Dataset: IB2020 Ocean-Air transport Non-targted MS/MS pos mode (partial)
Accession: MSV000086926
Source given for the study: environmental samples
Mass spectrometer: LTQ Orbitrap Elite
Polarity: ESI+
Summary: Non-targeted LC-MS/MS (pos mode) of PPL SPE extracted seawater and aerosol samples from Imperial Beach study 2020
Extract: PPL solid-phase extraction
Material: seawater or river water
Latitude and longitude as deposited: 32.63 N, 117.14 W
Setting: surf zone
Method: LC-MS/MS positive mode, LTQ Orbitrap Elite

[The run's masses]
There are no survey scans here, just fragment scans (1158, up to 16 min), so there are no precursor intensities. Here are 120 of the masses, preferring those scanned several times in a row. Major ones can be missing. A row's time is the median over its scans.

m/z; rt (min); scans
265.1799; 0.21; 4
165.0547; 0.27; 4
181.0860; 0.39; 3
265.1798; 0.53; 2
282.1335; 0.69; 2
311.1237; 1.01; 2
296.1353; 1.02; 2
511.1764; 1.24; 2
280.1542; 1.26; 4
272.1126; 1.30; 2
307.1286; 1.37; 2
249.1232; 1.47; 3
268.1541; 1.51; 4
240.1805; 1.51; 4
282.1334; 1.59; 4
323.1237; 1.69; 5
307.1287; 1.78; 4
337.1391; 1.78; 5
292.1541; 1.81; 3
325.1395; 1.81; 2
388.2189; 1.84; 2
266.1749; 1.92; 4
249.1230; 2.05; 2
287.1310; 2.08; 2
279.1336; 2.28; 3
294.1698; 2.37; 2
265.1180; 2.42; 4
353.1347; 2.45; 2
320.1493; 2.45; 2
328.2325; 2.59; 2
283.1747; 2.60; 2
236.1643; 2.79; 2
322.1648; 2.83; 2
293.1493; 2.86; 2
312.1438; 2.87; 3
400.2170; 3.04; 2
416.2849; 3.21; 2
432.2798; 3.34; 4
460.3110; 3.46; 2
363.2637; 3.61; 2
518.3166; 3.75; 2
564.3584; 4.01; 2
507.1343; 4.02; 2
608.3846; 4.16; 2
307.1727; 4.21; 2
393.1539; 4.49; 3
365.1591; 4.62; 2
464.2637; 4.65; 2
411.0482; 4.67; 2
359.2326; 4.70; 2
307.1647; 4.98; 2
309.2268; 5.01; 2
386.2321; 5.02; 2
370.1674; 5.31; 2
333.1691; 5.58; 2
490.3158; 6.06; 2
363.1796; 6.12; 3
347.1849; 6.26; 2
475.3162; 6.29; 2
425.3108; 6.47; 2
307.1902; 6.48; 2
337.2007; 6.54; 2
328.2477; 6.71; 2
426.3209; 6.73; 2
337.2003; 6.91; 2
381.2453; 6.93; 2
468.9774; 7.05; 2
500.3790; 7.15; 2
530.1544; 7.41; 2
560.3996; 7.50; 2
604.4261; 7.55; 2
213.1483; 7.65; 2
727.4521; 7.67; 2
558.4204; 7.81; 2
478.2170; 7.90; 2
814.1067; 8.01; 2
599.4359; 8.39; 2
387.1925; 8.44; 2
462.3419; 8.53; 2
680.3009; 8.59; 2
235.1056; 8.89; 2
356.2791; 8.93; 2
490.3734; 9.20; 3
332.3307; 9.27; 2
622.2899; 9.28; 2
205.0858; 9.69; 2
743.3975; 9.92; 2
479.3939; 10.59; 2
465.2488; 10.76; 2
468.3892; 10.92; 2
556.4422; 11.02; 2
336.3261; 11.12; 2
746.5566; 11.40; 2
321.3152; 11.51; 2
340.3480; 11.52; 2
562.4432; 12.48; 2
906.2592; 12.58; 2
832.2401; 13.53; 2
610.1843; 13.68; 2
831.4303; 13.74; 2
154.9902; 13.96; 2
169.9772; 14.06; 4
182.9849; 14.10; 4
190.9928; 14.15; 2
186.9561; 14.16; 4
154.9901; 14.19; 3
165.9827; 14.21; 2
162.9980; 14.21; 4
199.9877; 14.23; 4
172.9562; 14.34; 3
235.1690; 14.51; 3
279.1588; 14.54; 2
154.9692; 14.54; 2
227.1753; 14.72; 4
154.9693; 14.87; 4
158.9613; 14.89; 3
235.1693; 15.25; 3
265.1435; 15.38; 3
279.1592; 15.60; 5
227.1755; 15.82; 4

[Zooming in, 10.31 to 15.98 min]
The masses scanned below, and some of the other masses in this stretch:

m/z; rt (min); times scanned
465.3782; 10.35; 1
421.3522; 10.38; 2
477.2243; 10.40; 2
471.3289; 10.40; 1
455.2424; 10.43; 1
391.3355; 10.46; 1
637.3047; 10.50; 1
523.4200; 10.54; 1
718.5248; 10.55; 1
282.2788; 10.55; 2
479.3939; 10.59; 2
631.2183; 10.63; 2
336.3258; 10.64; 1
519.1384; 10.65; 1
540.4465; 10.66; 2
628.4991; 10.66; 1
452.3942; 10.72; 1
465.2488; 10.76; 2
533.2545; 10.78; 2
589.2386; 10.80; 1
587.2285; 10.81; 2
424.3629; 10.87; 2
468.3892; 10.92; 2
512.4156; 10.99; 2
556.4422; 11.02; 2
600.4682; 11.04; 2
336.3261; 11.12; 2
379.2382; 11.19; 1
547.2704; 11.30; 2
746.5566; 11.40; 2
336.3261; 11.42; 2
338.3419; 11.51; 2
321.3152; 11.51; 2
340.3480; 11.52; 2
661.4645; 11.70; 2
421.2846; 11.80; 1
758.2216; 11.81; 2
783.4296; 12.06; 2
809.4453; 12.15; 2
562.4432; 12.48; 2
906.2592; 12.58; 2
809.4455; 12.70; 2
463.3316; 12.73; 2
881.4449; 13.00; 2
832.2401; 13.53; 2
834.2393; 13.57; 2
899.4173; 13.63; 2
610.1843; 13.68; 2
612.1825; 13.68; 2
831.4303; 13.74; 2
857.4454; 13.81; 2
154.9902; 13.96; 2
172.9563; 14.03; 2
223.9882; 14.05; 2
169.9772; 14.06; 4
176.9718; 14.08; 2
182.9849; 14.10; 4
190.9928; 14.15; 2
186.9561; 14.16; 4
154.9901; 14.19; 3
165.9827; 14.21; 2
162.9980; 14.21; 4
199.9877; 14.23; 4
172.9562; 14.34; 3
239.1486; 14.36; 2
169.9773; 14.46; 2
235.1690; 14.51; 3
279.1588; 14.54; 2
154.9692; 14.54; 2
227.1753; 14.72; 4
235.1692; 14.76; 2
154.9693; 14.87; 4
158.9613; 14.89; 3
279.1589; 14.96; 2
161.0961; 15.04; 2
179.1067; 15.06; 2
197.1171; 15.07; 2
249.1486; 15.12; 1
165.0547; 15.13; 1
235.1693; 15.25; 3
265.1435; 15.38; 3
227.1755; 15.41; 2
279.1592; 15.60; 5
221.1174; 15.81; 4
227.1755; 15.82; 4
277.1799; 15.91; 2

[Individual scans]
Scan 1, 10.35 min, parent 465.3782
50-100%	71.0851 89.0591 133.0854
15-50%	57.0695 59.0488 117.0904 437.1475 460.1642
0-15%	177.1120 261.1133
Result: [M+H]+ of C25H52O7; a weak lead is CCCCCCCCCCCCCOCCOCCOCCOCCOCCOCCO or something close to it. Confidence 0.51. Class: Organooxygen compounds.
Peaks:
- 57.0695: C4H9+
- 59.0488: C3H7O+
- 71.0851: C5H11+
- 117.0904: C6H13O2+
Chance of each structure for C25H52O7 [M+H]+:
- CCCCCCCCCCCCCOCCOCCOCCOCCOCCOCCO, p=20%
- CCCCCCCCCCCCOCC(C)OCCOCCOCCOCCOCCO (in silico), p=4%
- other, p=76%

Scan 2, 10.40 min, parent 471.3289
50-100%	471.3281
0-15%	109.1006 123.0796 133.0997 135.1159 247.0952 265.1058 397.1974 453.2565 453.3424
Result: Low-mass fragments fit 135.1159 C10H15+, 123.0796 C8H11O+, 109.1006 C8H13+.

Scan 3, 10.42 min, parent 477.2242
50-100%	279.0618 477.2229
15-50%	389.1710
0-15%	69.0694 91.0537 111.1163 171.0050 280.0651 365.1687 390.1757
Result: [M+Na]+ of C27H34O6; a weak lead is CC(C)C(=O)OCC(C)(C)C(OC(=O)c1ccccc1C(=O)OCc1ccccc1)C(C)C or something close to it. Confidence 0.56. Class: Benzene and substituted derivatives.
Peaks:
- 69.0694: C5H9+
- 111.1163: C8H15+
- 279.0618: C15H12NaO4+
- 389.1710: C23H26NaO4+ loss of C4H8O2
- 477.2229: C27H34NaO6+ (precursor)

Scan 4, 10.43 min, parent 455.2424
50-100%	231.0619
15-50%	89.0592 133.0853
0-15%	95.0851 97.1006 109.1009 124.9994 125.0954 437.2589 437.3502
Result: Comes out with scan 3, and together they fit one molecule, C27H34O6, as [M+Na]+ there and [M+H]+ here. The ion is then C27H35O6+.

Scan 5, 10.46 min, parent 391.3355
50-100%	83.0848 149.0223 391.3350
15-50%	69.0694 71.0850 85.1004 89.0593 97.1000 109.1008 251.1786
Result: Ion formula C29H43+; adduct and structure open. A better scan would help confirm this. Confidence 0.97.
Peaks:
- 69.0694: C5H9+
- 71.0850: C5H11+
- 83.0848: C6H11+
- 85.1004: C6H13+
- 97.1000: C7H13+
- 109.1008: C8H13+
- 251.1786: C19H23+
- 391.3350: C29H43+ (precursor)

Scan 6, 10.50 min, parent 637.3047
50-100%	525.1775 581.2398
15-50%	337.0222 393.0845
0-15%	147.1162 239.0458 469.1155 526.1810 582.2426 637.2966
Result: Ion formula probably C33H51O8P2+. Confidence 0.58.
Peaks:
- 147.1162: C11H15+
- 239.0458: C11H12O4P+
- 337.0222: C11H15O8P2+
- 393.0845: C15H23O8P2+
- 469.1155: C21H27O8P2+
- 525.1775: C25H35O8P2+
- 581.2398: C29H43O8P2+ loss of C4H8
- 637.2966: C33H51O8P2+ (precursor)
Chance of each structure for C33H50O8P2 [M+H]+:
- CC(C)(C)c1ccc(OP2(=O)OCC3(CO2)COP(=O)(Oc2ccc(C(C)(C)C)cc2C(C)(C)C)OC3)c(C(C)(C)C)c1, p=47%
- other, p=53%

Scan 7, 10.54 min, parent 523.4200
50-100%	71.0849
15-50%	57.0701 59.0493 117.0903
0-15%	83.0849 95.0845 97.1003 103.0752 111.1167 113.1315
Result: Ion formula probably C28H59O8+. Confidence 0.62.
Peaks:
- 57.0701: C4H9+
- 59.0493: C3H7O+
- 71.0849: C5H11+
- 83.0849: C6H11+
- 95.0845: C7H11+
- 97.1003: C7H13+
- 103.0752: C5H11O2+
- 111.1167: C8H15+
- 113.1315: C8H17+
- 117.0903: C6H13O2+

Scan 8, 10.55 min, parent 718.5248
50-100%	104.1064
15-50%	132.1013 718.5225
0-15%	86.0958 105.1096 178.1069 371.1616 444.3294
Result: Ion formula probably C42H72NO8+.
Peaks:
- 104.1064: C5H14NO+
- 132.1013: C6H14NO2+
- 178.1069: C7H16NO4+
- 371.1616: C25H23O3+
- 444.3294: C24H46NO6+
- 718.5225: C42H72NO8+ (precursor)

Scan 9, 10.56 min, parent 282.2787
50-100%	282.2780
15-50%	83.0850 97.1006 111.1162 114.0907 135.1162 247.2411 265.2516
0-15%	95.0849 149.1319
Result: A weak lead: FA 18:1 amide, C18H35NO, [M+H]+. Confidence 0.53.
Peaks:
- 83.0850: C6H11+
- 95.0849: C7H11+
- 97.1006: C7H13+
- 111.1162: C8H15+
- 114.0907: C6H12NO+
- 135.1162: C10H15+
- 149.1319: C11H17+
- 247.2411: C18H31+ loss of H2O + NH3
- 265.2516: C18H33O+ loss of NH3
- 282.2780: C18H36NO+ (precursor)

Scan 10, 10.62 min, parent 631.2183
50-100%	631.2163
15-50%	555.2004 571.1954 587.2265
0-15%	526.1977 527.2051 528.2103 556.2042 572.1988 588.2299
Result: Likely formula C36H30N4O7 ([M+H]+, ion C36H31N4O7+). Confidence 0.81.
Peaks:
- 555.2004: C34H27N4O4+ loss of C2H4O3
- 571.1954: C34H27N4O5+ loss of C2H4O2
- 587.2265: C35H31N4O5+ loss of CO2
- 631.2163: C36H31N4O7+ (precursor)
Chance of each structure for C36H30N4O7 [M+H]+:
- C=CC1=C(C(=O)OC)c2cc3[nH]c(cc4nc(c5c6[nH]c(cc1n2)c(C)c6C(=O)C5C(=O)OC)C(C=CC(=O)O)=C4C)c(C)c3C=C, p=22%
- other, p=78%

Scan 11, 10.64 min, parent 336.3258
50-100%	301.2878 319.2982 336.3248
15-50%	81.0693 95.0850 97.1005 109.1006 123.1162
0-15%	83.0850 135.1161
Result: Ion formula C22H42NO+; adduct and structure open. Confidence 0.99.
Peaks:
- 81.0693: C6H9+
- 83.0850: C6H11+
- 95.0850: C7H11+
- 97.1005: C7H13+
- 109.1006: C8H13+
- 123.1162: C9H15+
- 135.1161: C10H15+
- 301.2878: C22H37+ loss of H2O + NH3
- 319.2982: C22H39O+ loss of NH3
- 336.3248: C22H42NO+ (precursor)

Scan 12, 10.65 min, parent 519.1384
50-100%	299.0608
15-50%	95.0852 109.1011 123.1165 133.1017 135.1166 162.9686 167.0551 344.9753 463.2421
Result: Likely siloxane background ion. A better scan would help confirm this. Confidence 0.93.

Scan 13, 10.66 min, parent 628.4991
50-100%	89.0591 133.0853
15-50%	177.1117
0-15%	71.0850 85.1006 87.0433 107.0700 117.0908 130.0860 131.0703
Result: Ion formula C32H70NO10+; adduct and structure open. Confidence 0.99. Class: Organooxygen compounds.
Peaks:
- 71.0850: C5H11+
- 85.1006: C6H13+
- 87.0433: C4H7O2+
- 89.0591: C4H9O2+
- 107.0700: C4H11O3+
- 117.0908: C6H13O2+
- 131.0703: C6H11O3+
- 133.0853: C6H13O3+
- 177.1117: C8H17O4+

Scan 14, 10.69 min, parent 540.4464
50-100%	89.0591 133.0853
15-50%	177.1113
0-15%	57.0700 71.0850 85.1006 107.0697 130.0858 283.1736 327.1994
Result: [M+NH4]+ of C28H58O8; a weak lead is CCCCCCCCCCCCCCOCCOCCOCCOCCOCCOCCOCCO or something close to it. Confidence 0.52.
Peaks:
- 57.0700: C4H9+
- 71.0850: C5H11+
- 85.1006: C6H13+
- 107.0697: C4H11O3+
- 283.1736: C12H27O7+
- 327.1994: C14H31O8+
Chance of each structure for C28H58O8 [M+NH4]+:
- CCCCCCCCCCCCCCOCCOCCOCCOCCOCCOCCOCCO, p=49%
- other, p=51%

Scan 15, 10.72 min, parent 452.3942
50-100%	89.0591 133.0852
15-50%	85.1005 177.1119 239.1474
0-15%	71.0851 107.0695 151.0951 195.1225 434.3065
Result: Likely CCCCCCCCCCCCCCOCCOCCOCCOCCOCCO or a close isomer (C24H50O6, [M+NH4]+). Confidence 0.73.
Peaks:
- 71.0851: C5H11+
- 85.1005: C6H13+
- 107.0695: C4H11O3+
- 151.0951: C6H15O4+
- 195.1225: C8H19O5+
- 239.1474: C10H23O6+

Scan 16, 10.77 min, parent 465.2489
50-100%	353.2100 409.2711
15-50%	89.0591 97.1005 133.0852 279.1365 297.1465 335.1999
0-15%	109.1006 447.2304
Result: Likely formula C20H42O8S ([M+Na]+, ion C20H42NaO8S+). A better scan would help confirm this. Confidence 0.70.
Peaks:
- 89.0591: C4H9O2+
- 97.1005: C7H13+
- 109.1006: C8H13+
- 133.0852: C6H13O3+
Chance of each structure for C20H42O8S [M+Na]+:
- CCCCCCCCCCCCOCCOCCOCCOCCOS(=O)(=O)O, p=15%
- other, p=85%

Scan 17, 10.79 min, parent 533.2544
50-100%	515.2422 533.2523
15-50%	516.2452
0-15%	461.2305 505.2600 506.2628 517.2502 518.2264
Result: Ion formula probably C33H33N4O3+. Confidence 0.60.
Peaks:
- 461.2305: C30H29N4O+ loss of C3H4O2
- 515.2422: C33H31N4O2+ loss of H2O
- 533.2523: C33H33N4O3+ (precursor)

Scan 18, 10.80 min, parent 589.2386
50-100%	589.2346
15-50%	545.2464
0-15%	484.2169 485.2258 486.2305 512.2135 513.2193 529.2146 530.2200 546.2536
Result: Losses from the precursor: CO2 to 545.2464, C2H4O2 to 529.2146.

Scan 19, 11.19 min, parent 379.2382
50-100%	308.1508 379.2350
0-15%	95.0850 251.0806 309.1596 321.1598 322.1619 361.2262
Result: Likely formula C24H30N2O2 ([M+H]+, ion C24H31N2O2+). Confidence 0.99. Class: Anthracenes.
Peaks:
- 251.0806: C15H11N2O2+
- 308.1508: C19H20N2O2+•
- 379.2350: C24H31N2O2+ (precursor)
Chance of each structure for C24H30N2O2 [M+H]+:
- 1,4-bis(pentylamino)anthracene-9,10-dione, CCCCCNc1ccc(NCCCCC)c2c1C(=O)c1ccccc1C2=O, p=48%
- 1,4-bis(3-methylbutylamino)anthracene-9,10-dione, CC(C)CCNc1ccc(NCCC(C)C)c2c1C(=O)c1ccccc1C2=O, p=5%
- 1,4-bis(2-methylbutylamino)anthracene-9,10-dione, CCC(C)CNc1ccc(NCC(C)CC)c2c1C(=O)c1ccccc1C2=O, p=4%
- 1,5-bis(pentylamino)anthracene-9,10-dione, CCCCCNc1cccc2c1C(=O)c1cccc(NCCCCC)c1C2=O, p=3%
- other, p=40%

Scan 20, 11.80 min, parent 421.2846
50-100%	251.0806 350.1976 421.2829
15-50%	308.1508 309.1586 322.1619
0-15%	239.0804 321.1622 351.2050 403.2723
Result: Likely formula C27H36N2O2 ([M+H]+, ion C27H37N2O2+). Confidence 1.00. Class: Anthracenes.
Peaks:
- 251.0806: C15H11N2O2+
- 308.1508: C19H20N2O2+•
- 309.1586: C19H21N2O2+
- 350.1976: C22H26N2O2+•
- 351.2050: C22H27N2O2+ loss of C5H10
- 421.2829: C27H37N2O2+ (precursor)
Chance of each structure for C27H36N2O2 [M+H]+:
- CCCCCCCCNc1ccc(NCCCCC)c2c1C(=O)c1ccccc1C2=O (in silico), p=14%
- 1-(2-ethylhexylamino)-4-(pentylamino)anthracene-9,10-dione, CCCCCNc1ccc(NCC(CC)CCCC)c2c1C(=O)c1ccccc1C2=O, p=6%
- CCCCC(CC)CNc1ccc(NCCC(C)C)c2c1C(=O)c1ccccc1C2=O, p=4%
- other, p=76%

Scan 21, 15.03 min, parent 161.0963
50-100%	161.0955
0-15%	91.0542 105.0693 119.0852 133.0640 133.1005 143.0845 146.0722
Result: Ion formula C11H13O+; adduct and structure open. Possibly formed in the source. Confidence 1.00.
Peaks:
- 91.0542: C7H7+ loss of C4H6O
- 105.0693: C8H9+ loss of C3H4O
- 119.0852: C9H11+ loss of C2H2O
- 133.0640: C9H9O+ loss of C2H4
- 133.1005: C10H13+ loss of CO
- 143.0845: C11H11+ loss of H2O
- 146.0722: C10H10O+•
- 161.0955: C11H13O+ (precursor)

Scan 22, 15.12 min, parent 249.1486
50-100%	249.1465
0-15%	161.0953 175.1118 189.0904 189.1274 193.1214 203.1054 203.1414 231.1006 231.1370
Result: Ion formula C15H21O3+; adduct and structure open. Confidence 0.99.
Peaks:
- 161.0953: C11H13O+ loss of C4H8O2
- 175.1118: C12H15O+ loss of C3H6O2
- 189.0904: C12H13O2+ loss of C3H8O
- 189.1274: C13H17O+ loss of C2H4O2
- 193.1214: C12H17O2+ loss of C3H4O
- 203.1054: C13H15O2+ loss of C2H6O
- 203.1414: C14H19O+ loss of CH2O2
- 231.1370: C15H19O2+ loss of H2O
- 249.1465: C15H21O3+ (precursor)

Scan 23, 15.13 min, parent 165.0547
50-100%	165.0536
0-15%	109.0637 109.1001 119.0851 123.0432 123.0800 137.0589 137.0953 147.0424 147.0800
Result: Ion formula probably C9H9O3+.

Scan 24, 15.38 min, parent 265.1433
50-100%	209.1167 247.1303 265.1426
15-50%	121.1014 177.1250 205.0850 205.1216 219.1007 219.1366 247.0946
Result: Ion formula C15H21O4+; adduct and structure open. Confidence 0.99.
Peaks:
- 121.1014: C9H13+
- 205.0850: C12H13O3+ loss of C3H8O
- 205.1216: C13H17O2+ loss of C2H4O2
- 209.1167: C12H17O3+ loss of C3H4O
- 219.1007: C13H15O3+ loss of C2H6O
- 219.1366: C14H19O2+ loss of CH2O2
- 265.1426: C15H21O4+ (precursor)

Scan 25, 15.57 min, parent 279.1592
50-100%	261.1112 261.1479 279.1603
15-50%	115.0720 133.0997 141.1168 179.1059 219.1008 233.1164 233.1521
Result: Ion formula probably C16H23O4+.

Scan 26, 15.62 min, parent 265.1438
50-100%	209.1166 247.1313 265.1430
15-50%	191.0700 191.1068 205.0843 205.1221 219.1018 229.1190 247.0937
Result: Ion formula probably C15H21O4+. Confidence 0.65.
Peaks:
- 191.0700: C11H11O3+ loss of C4H10O
- 191.1068: C12H15O2+ loss of C3H6O2
- 205.0843: C12H13O3+ loss of C3H8O
- 205.1221: C13H17O2+ loss of C2H4O2
- 209.1166: C12H17O3+ loss of C3H4O
- 247.1313: C15H19O3+ loss of H2O
- 265.1430: C15H21O4+ (precursor)

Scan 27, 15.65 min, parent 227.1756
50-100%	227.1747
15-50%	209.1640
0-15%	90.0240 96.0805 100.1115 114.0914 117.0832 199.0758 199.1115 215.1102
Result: Likely formula C12H22N2O2 ([M+H]+, ion C12H23N2O2+). Confidence 0.90.
Peaks:
- 96.0805: C6H10N+
- 100.1115: C6H14N+
- 114.0914: C6H12NO+
- 209.1640: C12H21N2O+ loss of H2O
- 227.1747: C12H23N2O2+ (precursor)
Chance of each structure for C12H22N2O2 [M+H]+:
- 1,8-diazacyclotetradeca-7,14-diene-7,14-diol, OC1=NCCCCCC(O)=NCCCCC1, p=42%
- 1,8-diazacyclotetradecane-2,7-dione, O=C1CCCCC(=O)NCCCCCCN1, p=11%
- 6-(3,4,5,6-tetrahydro-2H-azepin-7-ylamino)hexanoic acid, O=C(O)CCCCCNC1=NCCCCC1, p=6%
- other, p=41%

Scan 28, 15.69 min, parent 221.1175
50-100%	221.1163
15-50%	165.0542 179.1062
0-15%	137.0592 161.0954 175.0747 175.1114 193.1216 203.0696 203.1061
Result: Likely formula C13H16O3 ([M+H]+, ion C13H17O3+). Confidence 0.80.
Peaks:
- 137.0592: C8H9O2+ loss of C5H8O
- 161.0954: C11H13O+ loss of C2H4O2
- 165.0542: C9H9O3+ loss of C4H8
- 175.1114: C12H15O+ loss of CH2O2
- 179.1062: C11H15O2+ loss of C2H2O
- 193.1216: C12H17O2+ loss of CO
- 203.1061: C13H15O2+ loss of H2O
- 221.1163: C13H17O3+ (precursor)

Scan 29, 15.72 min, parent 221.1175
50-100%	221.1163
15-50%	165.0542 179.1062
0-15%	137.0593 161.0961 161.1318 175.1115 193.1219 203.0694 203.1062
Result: Likely formula C13H16O3 ([M+H]+, ion C13H17O3+). Confidence 0.80.
Peaks:
- 137.0593: C8H9O2+ loss of C5H8O
- 161.0961: C11H13O+ loss of C2H4O2
- 165.0542: C9H9O3+ loss of C4H8
- 175.1115: C12H15O+ loss of CH2O2
- 179.1062: C11H15O2+ loss of C2H2O
- 193.1219: C12H17O2+ loss of CO
- 203.1062: C13H15O2+ loss of H2O
- 221.1163: C13H17O3+ (precursor)

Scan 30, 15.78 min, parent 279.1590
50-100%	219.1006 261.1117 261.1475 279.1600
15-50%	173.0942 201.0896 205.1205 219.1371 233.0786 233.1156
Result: Ion formula C16H23O4+; adduct and structure open. Confidence 0.95.
Peaks:
- 201.0896: C13H13O2+
- 205.1205: C13H17O2+ loss of C3H6O2
- 219.1006: C13H15O3+ loss of C3H8O
- 219.1371: C14H19O2+ loss of C2H4O2
- 233.1156: C14H17O3+ loss of C2H6O
- 261.1475: C16H21O3+ loss of H2O
- 279.1600: C16H23O4+ (precursor)

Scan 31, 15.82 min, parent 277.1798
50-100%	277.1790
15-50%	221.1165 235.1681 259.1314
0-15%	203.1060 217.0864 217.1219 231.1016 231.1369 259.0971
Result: Ion formula C17H25O3+; adduct and structure open. Confidence 0.97.
Peaks:
- 203.1060: C13H15O2+ loss of C4H10O
- 217.1219: C14H17O2+ loss of C3H8O
- 221.1165: C13H17O3+ loss of C4H8
- 231.1369: C15H19O2+ loss of C2H6O
- 235.1681: C15H23O2+ loss of C2H2O
- 277.1790: C17H25O3+ (precursor)

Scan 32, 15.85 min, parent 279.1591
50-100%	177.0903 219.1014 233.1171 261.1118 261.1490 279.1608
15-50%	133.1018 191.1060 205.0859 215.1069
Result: Ion formula C16H23O4+; adduct and structure open. Confidence 0.99.
Peaks:
- 177.0903: C11H13O2+
- 191.1060: C12H15O2+ loss of C4H8O2
- 205.0859: C12H13O3+ loss of C4H10O
- 219.1014: C13H15O3+ loss of C3H8O
- 233.1171: C14H17O3+ loss of C2H6O
- 279.1608: C16H23O4+ (precursor)

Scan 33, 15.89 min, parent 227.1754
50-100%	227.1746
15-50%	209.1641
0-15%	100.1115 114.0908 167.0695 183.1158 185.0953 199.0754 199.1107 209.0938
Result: Ion formula C12H23N2O2+; adduct and structure open. A better scan would help confirm this. Confidence 0.96.
Peaks:
- 100.1115: C6H14N+
- 114.0908: C6H12NO+
- 209.1641: C12H21N2O+ loss of H2O
- 227.1746: C12H23N2O2+ (precursor)

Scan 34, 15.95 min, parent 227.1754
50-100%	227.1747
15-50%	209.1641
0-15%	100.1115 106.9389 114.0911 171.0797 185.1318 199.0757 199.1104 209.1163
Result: Ion formula C12H23N2O2+; adduct and structure open. A better scan would help confirm this. Confidence 0.96.
Peaks:
- 100.1115: C6H14N+
- 114.0911: C6H12NO+
- 209.1641: C12H21N2O+ loss of H2O
- 227.1747: C12H23N2O2+ (precursor)

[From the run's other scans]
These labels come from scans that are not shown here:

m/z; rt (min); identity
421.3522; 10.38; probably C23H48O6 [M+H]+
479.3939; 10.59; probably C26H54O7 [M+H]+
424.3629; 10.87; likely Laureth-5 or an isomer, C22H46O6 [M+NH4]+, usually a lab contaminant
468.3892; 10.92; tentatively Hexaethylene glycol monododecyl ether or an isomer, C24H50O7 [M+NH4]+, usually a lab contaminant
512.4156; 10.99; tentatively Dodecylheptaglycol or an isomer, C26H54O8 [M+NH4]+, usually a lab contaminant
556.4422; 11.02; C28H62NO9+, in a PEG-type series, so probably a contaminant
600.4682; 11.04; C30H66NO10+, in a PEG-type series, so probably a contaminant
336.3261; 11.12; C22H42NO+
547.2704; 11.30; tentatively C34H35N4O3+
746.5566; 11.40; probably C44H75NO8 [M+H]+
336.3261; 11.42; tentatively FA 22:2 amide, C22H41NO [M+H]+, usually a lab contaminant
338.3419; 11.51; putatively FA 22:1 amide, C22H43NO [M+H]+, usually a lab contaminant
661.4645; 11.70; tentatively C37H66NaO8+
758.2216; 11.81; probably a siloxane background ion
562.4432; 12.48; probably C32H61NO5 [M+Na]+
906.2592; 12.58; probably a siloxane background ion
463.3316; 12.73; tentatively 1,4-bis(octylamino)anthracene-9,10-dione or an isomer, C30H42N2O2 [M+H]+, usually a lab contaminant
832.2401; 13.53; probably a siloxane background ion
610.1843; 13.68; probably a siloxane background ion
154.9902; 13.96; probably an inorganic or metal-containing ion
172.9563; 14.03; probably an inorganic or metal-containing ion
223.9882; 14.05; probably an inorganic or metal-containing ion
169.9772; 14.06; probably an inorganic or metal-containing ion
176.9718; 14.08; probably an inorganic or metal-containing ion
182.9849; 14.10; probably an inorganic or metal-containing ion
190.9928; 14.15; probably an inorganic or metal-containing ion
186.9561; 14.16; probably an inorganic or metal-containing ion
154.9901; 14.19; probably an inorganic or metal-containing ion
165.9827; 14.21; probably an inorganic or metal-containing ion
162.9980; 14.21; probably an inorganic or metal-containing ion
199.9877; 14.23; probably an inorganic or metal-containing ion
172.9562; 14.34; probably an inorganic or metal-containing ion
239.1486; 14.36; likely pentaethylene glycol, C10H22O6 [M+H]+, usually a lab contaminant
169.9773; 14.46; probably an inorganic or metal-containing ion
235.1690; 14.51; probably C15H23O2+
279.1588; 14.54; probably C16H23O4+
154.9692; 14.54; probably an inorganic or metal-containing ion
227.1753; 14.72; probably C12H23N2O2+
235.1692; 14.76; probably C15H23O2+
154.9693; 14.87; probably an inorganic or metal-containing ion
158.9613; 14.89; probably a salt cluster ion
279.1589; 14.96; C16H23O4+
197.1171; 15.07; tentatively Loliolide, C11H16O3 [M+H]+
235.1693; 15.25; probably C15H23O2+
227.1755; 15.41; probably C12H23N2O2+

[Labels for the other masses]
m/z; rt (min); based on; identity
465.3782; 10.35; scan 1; tentatively CCCCCCCCCCCCCOCCOCCOCCOCCOCCOCCO or an isomer, C25H52O7 [M+H]+, usually a lab contaminant
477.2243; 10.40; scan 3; tentatively CC(C)C(=O)OCC(C)(C)C(OC(=O)c1ccccc1C(=O)OCc1ccccc1)C(C)C or an isomer, C27H34O6 [M+Na]+, usually a lab contaminant
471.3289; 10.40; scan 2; no label
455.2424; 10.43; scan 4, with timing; probably [M+H]+ of the molecule that gives 477.2243 (C27H34O6), usually a lab contaminant
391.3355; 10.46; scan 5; probably C29H43+
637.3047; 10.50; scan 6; tentatively C33H51O8P2+
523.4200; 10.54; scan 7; tentatively C28H59O8+
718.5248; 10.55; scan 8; tentatively C42H72NO8+
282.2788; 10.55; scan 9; tentatively FA 18:1 amide, C18H35NO [M+H]+, usually a lab contaminant
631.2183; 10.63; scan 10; probably C36H30N4O7 [M+H]+
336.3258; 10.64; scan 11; C22H42NO+
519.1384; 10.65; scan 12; probably a siloxane background ion
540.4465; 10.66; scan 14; tentatively CCCCCCCCCCCCCCOCCOCCOCCOCCOCCOCCOCCO or an isomer, C28H58O8 [M+NH4]+, usually a lab contaminant
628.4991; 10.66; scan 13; C32H70NO10+
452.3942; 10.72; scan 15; likely CCCCCCCCCCCCCCOCCOCCOCCOCCOCCO or an isomer, C24H50O6 [M+NH4]+, usually a lab contaminant
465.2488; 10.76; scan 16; probably C20H42O8S [M+Na]+
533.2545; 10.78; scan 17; tentatively C33H33N4O3+
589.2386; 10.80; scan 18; no label
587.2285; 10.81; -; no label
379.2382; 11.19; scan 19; probably C24H30N2O2 [M+H]+
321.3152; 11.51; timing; probably [M+H-NH3]+ of the molecule that gives 338.3419 (putatively FA 22:1 amide), usually a lab contaminant
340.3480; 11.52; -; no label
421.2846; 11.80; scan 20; probably C27H36N2O2 [M+H]+
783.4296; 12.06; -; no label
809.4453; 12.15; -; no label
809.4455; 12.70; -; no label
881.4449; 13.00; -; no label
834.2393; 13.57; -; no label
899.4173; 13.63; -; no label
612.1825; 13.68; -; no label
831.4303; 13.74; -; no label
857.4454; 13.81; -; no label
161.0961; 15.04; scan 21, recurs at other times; C11H13O+ (perhaps background, or a peak's tail)
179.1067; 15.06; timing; probably [M+H-H2O]+ of the molecule that gives 197.1171 (tentatively Loliolide)
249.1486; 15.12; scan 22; C15H21O3+
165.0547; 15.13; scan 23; tentatively C9H9O3+
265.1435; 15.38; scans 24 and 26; C15H21O4+
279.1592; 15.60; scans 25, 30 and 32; tentatively C16H23O4+
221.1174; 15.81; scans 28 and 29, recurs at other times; probably C13H16O3 [M+H]+ (perhaps background, or a peak's tail)
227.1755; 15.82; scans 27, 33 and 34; probably C12H22N2O2 [M+H]+
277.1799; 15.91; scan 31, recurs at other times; C17H25O3+ (perhaps background, or a peak's tail)

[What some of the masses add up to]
- At 10.40 min, 2 masses probably come from one molecule, tentatively CC(C)C(=O)OCC(C)(C)C(OC(=O)c1ccccc1C(=O)OCc1ccccc1)C(C)C or an isomer (C27H34O6), usually a lab contaminant: 477.2243 [M+Na]+ and 455.2424 [M+H]+.
- At 11.51 min, 2 masses probably come from one molecule, putatively FA 22:1 amide (C22H43NO), usually a lab contaminant: 338.3419 [M+H]+ and 321.3152 [M+H-NH3]+.
- At 15.07 min, 2 masses probably come from one molecule, tentatively Loliolide (C11H16O3): 197.1171 [M+H]+ and 179.1067 [M+H-H2O]+.